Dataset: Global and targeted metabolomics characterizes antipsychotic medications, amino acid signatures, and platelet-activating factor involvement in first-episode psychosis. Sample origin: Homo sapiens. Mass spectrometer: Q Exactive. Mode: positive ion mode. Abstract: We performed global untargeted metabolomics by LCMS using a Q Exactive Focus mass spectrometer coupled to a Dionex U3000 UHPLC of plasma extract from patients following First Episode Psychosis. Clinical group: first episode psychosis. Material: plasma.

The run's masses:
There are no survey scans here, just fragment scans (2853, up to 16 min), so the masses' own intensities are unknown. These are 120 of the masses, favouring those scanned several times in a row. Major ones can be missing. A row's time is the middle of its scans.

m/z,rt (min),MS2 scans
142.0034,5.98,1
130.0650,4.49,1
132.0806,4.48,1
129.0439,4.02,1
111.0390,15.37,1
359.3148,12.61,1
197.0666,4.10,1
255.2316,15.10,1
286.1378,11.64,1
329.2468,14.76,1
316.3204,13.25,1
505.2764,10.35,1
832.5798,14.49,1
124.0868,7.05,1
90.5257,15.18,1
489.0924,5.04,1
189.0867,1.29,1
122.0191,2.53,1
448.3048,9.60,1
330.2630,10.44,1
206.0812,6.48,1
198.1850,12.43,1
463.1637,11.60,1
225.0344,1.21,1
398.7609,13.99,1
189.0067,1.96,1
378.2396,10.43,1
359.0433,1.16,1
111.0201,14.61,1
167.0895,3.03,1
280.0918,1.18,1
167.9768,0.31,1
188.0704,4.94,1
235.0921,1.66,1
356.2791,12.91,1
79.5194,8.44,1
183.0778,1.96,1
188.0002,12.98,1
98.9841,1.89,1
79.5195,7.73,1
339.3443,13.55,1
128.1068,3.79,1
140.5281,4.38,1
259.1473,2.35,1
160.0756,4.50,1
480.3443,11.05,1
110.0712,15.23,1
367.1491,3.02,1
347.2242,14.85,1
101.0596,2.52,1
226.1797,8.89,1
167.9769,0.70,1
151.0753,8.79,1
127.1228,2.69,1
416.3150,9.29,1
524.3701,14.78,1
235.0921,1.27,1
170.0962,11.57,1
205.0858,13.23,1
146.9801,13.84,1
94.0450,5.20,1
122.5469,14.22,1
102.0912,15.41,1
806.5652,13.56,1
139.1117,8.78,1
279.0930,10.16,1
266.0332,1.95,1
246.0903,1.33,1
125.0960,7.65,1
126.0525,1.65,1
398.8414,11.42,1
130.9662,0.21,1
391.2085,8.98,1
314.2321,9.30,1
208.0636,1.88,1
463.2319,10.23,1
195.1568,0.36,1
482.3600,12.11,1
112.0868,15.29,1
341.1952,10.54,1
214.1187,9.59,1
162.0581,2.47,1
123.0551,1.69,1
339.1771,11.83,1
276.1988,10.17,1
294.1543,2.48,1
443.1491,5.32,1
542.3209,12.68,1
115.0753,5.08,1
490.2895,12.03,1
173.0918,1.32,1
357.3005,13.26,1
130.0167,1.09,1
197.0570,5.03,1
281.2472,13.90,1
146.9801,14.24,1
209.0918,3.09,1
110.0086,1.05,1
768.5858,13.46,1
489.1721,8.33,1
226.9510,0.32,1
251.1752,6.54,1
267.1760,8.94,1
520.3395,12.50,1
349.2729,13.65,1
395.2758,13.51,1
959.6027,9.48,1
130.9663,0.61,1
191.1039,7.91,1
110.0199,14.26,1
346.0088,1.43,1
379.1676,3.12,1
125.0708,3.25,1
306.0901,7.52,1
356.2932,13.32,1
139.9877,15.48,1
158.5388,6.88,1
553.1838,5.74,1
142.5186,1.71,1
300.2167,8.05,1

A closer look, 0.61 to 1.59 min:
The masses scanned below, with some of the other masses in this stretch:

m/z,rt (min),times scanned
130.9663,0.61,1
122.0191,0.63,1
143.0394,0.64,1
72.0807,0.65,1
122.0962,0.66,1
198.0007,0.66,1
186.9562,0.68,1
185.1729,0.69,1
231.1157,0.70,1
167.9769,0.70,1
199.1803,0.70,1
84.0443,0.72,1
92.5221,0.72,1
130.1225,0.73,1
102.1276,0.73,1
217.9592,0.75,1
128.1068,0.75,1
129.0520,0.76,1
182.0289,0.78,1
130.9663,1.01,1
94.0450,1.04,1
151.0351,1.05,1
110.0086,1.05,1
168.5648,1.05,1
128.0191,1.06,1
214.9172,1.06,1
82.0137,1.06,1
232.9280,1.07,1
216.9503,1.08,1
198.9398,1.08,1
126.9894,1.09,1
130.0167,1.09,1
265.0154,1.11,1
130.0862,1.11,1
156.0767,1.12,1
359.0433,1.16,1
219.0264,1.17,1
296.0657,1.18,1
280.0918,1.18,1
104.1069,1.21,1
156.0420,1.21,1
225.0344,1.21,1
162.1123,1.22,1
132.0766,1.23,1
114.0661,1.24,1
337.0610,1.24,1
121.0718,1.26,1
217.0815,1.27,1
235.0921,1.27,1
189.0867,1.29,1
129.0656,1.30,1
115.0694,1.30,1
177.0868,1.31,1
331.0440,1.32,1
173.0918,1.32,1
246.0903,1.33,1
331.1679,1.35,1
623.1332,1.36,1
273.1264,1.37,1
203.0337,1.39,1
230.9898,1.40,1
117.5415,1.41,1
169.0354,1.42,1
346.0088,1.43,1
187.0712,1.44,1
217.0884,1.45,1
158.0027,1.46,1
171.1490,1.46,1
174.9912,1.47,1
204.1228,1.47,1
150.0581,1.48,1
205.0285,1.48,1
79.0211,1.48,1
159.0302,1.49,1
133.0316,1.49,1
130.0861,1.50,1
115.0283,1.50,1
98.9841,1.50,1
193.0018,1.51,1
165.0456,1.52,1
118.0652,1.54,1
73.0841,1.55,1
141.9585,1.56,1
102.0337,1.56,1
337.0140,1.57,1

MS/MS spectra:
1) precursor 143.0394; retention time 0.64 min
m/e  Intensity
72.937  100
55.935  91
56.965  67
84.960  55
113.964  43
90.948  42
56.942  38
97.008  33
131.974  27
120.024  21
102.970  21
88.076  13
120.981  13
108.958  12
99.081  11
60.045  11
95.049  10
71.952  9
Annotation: Low-mass fragments fit 95.049 C6H7O+. No formula scored well. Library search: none.

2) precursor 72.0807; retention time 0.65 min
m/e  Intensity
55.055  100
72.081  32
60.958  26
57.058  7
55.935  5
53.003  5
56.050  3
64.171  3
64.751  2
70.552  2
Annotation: The ion is C4H10N+. Estimated probability 1.00.
Annotated peaks: m/z 55.055 C4H7+; m/z 72.081 C4H10N+ precursor

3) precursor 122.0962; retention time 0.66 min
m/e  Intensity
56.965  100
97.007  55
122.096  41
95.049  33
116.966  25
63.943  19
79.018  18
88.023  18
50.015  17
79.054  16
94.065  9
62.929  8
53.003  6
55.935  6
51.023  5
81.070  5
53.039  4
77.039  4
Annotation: Ion formula probably C8H12N+. A better scan would help confirm this. Much of the strong signal is not assigned to this ion.

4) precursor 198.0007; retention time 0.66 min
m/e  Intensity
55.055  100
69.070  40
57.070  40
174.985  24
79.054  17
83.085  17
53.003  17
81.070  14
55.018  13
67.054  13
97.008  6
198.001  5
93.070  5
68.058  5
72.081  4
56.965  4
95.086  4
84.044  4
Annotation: No formula scored well. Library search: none.

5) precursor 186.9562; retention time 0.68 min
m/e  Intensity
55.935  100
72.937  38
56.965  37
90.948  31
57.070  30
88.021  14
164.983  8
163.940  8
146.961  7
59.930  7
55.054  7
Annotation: Likely inorganic or metal-containing ion. Estimated probability 0.80.

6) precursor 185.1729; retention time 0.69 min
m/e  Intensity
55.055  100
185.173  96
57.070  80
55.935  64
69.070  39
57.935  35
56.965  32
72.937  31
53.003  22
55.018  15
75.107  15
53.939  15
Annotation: The ion is C11H22NO+. The selected precursor is its M+1 isotope peak. Estimated probability 0.93.

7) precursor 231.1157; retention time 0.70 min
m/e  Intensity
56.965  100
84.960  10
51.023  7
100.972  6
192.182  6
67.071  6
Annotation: Likely inorganic or metal-containing ion. A better scan would help confirm this. Estimated probability 0.78.

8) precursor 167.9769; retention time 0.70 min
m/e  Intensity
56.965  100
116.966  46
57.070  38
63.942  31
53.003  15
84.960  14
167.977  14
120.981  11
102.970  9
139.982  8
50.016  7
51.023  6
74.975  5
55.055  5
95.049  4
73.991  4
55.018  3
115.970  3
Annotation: Likely inorganic or metal-containing ion. Estimated probability 0.80.

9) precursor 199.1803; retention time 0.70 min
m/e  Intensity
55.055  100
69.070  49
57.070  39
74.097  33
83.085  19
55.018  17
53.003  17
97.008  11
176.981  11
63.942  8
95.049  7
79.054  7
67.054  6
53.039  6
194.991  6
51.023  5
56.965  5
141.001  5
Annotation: Likely formula C11H22N2O ([M+H]+, ion C11H23N2O+). Estimated probability 0.85.
Annotated peaks: m/z 51.023 C4H3+; m/z 53.003 C3HO+; m/z 53.039 C4H5+; m/z 55.018 C3H3O+; m/z 55.055 C4H7+; m/z 57.070 C4H9+; m/z 67.054 C5H7+; m/z 69.070 C5H9+; m/z 74.097 C4H12N+; m/z 79.054 C6H7+; m/z 83.085 C6H11+; m/z 95.049 C6H7O+

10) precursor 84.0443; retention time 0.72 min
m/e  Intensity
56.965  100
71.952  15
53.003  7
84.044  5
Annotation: The ion is C4H6NO+. Another ion of the same compound would help confirm this. Much of the strong signal is not assigned to this ion.

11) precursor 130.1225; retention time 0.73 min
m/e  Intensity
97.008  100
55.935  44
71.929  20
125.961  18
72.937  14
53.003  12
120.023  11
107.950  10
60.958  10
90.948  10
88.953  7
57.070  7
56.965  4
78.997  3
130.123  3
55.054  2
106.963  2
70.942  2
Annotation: Ion formula probably C7H16NO+. This spectrum alone may not be enough to confirm it. Much of the strong signal is not assigned to this ion.

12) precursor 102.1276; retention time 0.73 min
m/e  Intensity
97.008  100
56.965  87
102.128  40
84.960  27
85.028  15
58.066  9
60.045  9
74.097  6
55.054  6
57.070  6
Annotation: Ion formula probably C6H16N+. Much of the strong signal is not assigned to this ion.

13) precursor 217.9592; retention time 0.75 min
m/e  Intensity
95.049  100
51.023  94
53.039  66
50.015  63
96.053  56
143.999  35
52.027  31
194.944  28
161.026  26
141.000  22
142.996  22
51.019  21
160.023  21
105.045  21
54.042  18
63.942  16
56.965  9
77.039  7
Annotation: No formula scored well. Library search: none.

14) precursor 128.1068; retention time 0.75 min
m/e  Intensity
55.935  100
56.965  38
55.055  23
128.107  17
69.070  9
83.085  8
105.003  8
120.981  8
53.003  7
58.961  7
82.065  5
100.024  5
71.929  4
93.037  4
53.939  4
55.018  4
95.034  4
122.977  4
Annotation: The ion is C7H14NO+. Much of the strong signal is not assigned to this ion.

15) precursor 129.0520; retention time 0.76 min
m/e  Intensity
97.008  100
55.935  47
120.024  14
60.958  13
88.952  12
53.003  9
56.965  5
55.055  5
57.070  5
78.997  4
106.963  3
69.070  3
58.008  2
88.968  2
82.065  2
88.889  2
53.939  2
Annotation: Ion formula probably C4H10NaO3+. Much of the strong signal is not assigned to this ion.

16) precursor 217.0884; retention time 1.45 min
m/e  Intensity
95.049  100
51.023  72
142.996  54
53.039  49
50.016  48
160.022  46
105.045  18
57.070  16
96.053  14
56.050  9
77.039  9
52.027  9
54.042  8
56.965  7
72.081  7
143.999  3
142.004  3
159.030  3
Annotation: Low-mass fragments fit 95.049 C6H7O+, 57.070 C4H9+, 53.039 C4H5+, 51.023 C4H3+. No formula scored well. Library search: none.

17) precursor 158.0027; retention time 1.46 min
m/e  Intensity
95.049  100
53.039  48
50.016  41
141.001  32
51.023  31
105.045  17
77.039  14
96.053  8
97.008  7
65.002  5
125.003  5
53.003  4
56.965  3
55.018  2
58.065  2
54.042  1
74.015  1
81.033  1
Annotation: Low-mass fragments fit 51.023 C4H3+. No formula scored well. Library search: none.

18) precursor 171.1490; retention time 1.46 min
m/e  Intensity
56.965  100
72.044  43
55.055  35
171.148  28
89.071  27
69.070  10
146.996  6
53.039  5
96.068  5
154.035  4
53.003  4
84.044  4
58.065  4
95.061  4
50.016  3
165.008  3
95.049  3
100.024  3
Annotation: Ion formula probably C9H19N2O+. Estimated probability 0.64.
Annotated peaks: m/z 53.039 C4H5+; m/z 55.055 C4H7+; m/z 69.070 C5H9+; m/z 72.044 C3H6NO+; m/z 89.071 C3H9N2O+; m/z 171.148 C9H19N2O+ precursor

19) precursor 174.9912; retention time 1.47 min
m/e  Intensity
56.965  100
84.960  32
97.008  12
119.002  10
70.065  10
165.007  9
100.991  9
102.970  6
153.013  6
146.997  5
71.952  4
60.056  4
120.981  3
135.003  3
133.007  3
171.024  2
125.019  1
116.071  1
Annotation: Reads as calcium adduct ion (CaC4H7O5+). Estimated probability 0.93.

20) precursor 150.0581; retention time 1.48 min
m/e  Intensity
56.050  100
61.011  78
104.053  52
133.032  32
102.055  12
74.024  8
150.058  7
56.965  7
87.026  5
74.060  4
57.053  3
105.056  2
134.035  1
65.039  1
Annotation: Methionine, C5H11NO2S, [M+H]+, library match (level 2). SMILES C(=O)(O)C(N)CCSC No standard was run, so an isomer is possible.
Annotated peaks: m/z 56.050 C3H6N+; m/z 61.011 C2H5S+; m/z 74.024 C2H4NO2+; m/z 74.060 C3H8NO+; m/z 87.026 C4H7S+; m/z 102.055 C4H8NO2+; m/z 104.053 C4H10NS+; m/z 133.032 C5H9O2S+; m/z 150.058 C5H12NO2S+ precursor

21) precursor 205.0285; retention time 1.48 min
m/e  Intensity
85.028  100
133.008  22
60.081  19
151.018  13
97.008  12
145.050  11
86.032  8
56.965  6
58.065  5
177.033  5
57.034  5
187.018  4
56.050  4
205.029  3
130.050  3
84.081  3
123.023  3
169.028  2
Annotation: Low-mass fragments fit 145.050 C6H9O4+, 85.028 C4H5O2+, 58.065 C3H8N+. Often a marker: 85.028 (the acylcarnitine marker); isomers are possible. No formula scored well. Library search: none.

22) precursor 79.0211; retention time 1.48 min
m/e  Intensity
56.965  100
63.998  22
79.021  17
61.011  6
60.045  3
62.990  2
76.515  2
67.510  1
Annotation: The ion is C2H7OS+. Much of the strong signal is not assigned to this ion.

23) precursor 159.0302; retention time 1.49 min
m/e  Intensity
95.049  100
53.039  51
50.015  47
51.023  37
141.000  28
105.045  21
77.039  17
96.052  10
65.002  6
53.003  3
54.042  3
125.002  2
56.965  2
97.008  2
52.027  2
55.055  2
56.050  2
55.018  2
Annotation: The ion is C6H8NO2S+. The selected precursor is its M+1 isotope peak. Estimated probability 0.98.

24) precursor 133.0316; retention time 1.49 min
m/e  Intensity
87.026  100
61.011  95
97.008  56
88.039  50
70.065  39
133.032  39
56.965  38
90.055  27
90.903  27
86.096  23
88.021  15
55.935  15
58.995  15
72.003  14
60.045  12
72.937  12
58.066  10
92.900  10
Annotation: Comes out with scan 20, and the two masses fit one molecule, C5H11NO2S, as [M+H]+ there and [M+H-NH3]+ here. Without that clue: Losses from the precursor: CH2O2 to 87.026. Low-mass fragments fit 60.045 C2H6NO+. No formula scored well. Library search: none.

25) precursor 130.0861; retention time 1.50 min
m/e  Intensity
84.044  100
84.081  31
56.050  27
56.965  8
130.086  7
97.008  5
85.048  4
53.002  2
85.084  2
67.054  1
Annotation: Tentatively Pipecolic acid, O=C(O)C1CCCCN1 (C6H11NO2, [M+H]+). Estimated probability 0.67.
Structure candidates for C6H11NO2 [M+H]+, most likely first: Pipecolic acid, O=C(O)C1CCCCN1 0.67; other 0.33
Annotated peaks: m/z 56.050 C3H6N+; m/z 84.044 C4H6NO+; m/z 84.081 C5H10N+; m/z 130.086 C6H12NO2+ precursor

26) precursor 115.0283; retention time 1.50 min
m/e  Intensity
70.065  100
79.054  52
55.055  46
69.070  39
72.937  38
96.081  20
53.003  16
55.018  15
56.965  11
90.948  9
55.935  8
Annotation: Low-mass fragments fit 55.018 C3H3O+. No formula scored well. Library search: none.

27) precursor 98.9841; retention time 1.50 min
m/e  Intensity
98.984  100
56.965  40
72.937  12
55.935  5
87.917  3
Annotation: Likely inorganic or metal-containing ion. Estimated probability 0.80.

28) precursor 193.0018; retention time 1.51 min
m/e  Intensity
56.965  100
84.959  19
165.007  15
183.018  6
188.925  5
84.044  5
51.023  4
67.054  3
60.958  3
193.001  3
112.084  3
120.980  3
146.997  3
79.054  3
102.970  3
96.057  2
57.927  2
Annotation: Reads as calcium adduct ion (CaC4H9O6+). Estimated probability 0.95.

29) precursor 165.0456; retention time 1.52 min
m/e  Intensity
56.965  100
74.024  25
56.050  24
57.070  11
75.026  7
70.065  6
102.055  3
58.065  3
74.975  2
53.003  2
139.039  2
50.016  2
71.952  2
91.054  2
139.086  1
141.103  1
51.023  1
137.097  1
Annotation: Low-mass fragments fit 74.024 C2H4NO2+. No formula scored well. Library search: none.

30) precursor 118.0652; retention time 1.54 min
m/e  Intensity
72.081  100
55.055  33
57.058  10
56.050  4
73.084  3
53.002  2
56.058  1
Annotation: The ion is C8H8N+. Much of the strong signal is not assigned to this ion.

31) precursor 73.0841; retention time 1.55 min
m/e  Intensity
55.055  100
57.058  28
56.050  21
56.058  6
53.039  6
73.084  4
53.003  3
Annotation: Likely formula C4H9N ([M+H]+, ion C4H10N+). The selected precursor is its M+1 isotope peak. Estimated probability 0.92.

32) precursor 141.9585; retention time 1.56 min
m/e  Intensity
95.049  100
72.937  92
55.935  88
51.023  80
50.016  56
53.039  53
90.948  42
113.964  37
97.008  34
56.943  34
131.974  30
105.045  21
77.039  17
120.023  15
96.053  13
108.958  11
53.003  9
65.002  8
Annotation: Reads as iron adduct ion (FeC3H4NO2+). Estimated probability 0.97.

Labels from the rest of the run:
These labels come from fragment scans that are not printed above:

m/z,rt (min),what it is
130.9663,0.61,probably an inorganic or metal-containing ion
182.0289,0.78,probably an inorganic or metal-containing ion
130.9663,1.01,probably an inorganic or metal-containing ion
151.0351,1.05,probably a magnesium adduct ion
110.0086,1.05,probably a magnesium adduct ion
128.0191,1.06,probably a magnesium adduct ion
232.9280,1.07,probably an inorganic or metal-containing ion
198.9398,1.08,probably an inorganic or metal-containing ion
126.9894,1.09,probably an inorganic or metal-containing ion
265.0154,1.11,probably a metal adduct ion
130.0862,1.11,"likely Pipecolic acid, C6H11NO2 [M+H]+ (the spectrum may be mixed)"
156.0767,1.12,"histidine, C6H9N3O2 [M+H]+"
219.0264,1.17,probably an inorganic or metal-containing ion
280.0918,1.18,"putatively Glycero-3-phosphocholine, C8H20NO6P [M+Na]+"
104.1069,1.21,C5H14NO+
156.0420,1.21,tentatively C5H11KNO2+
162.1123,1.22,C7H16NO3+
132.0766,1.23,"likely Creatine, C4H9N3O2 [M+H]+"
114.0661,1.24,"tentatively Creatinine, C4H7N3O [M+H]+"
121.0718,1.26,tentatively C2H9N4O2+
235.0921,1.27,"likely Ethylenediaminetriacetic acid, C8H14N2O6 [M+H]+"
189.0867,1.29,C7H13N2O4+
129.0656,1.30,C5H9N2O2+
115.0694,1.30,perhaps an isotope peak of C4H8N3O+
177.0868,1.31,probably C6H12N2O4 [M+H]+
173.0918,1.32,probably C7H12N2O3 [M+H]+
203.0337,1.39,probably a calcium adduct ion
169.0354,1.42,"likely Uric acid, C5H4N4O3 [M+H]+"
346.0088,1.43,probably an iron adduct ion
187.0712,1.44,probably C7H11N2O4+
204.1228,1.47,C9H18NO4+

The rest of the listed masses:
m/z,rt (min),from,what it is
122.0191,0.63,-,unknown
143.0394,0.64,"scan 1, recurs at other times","unknown (perhaps background, or a peak's tail)"
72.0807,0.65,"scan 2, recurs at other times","C4H10N+ (perhaps background, or a peak's tail)"
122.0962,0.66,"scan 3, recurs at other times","tentatively C8H12N+ (the spectrum may be mixed) (perhaps background, or a peak's tail)"
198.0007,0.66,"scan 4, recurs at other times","unknown (perhaps background, or a peak's tail)"
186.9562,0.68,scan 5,probably an inorganic or metal-containing ion
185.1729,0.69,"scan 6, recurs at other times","perhaps an isotope peak of C11H22NO+ (perhaps background, or a peak's tail)"
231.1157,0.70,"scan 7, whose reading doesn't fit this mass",unknown
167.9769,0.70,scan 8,probably an inorganic or metal-containing ion
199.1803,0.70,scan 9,probably C11H22N2O [M+H]+
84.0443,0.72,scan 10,probably C4H6NO+ (the spectrum may be mixed)
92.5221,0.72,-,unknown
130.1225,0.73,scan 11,tentatively C7H16NO+ (the spectrum may be mixed)
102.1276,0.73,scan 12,tentatively C6H16N+ (the spectrum may be mixed)
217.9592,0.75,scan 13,unknown
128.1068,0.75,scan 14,probably C7H14NO+ (the spectrum may be mixed)
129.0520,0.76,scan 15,tentatively C4H10NaO3+ (the spectrum may be mixed)
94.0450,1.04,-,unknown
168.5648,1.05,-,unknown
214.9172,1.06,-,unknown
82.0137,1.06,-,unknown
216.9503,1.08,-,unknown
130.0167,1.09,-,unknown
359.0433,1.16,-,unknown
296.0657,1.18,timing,probably [M+K]+ of the molecule that gives 280.0918 (putatively Glycero-3-phosphocholine)
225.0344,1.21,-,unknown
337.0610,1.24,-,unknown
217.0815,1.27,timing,probably [M+H-H2O]+ of the molecule that gives 235.0921 (likely Ethylenediaminetriacetic acid)
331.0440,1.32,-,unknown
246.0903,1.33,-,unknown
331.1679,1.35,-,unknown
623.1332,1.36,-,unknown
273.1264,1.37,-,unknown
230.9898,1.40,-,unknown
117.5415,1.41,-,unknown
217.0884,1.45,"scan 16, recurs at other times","unknown (perhaps background, or a peak's tail)"
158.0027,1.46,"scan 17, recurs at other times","unknown (perhaps background, or a peak's tail)"
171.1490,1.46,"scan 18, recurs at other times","tentatively C9H19N2O+ (perhaps background, or a peak's tail)"
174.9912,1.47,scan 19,probably a calcium adduct ion
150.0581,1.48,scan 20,"putatively Methionine, C5H11NO2S [M+H]+"
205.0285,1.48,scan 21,unknown
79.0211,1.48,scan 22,probably C2H7OS+ (the spectrum may be mixed)
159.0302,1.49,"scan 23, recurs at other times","perhaps an isotope peak of C6H8NO2S+ (perhaps background, or a peak's tail)"
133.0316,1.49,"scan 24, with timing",probably [M+H-NH3]+ of the molecule that gives 150.0581 (putatively Methionine)
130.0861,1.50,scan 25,"tentatively Pipecolic acid, C6H11NO2 [M+H]+"
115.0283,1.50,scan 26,unknown
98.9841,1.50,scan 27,probably an inorganic or metal-containing ion
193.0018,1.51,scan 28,probably a calcium adduct ion
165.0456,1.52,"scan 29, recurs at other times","unknown (perhaps background, or a peak's tail)"
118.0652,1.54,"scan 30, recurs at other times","probably C8H8N+ (the spectrum may be mixed) (perhaps background, or a peak's tail)"
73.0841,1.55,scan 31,perhaps an isotope peak of C4H10N+
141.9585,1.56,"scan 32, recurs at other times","probably an iron adduct ion (perhaps background, or a peak's tail)"
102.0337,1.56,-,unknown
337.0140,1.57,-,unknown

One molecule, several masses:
- At 1.18 min, 2 masses probably come from one molecule, putatively Glycero-3-phosphocholine (C8H20NO6P): 280.0918 [M+Na]+ and 296.0657 [M+K]+.
- At 1.27 min, 2 masses probably come from one molecule, likely Ethylenediaminetriacetic acid (C8H14N2O6): 235.0921 [M+H]+ and 217.0815 [M+H-H2O]+.
- At 1.48 min, 2 masses probably come from one molecule, putatively Methionine (C5H11NO2S): 150.0581 [M+H]+ and 133.0316 [M+H-NH3]+.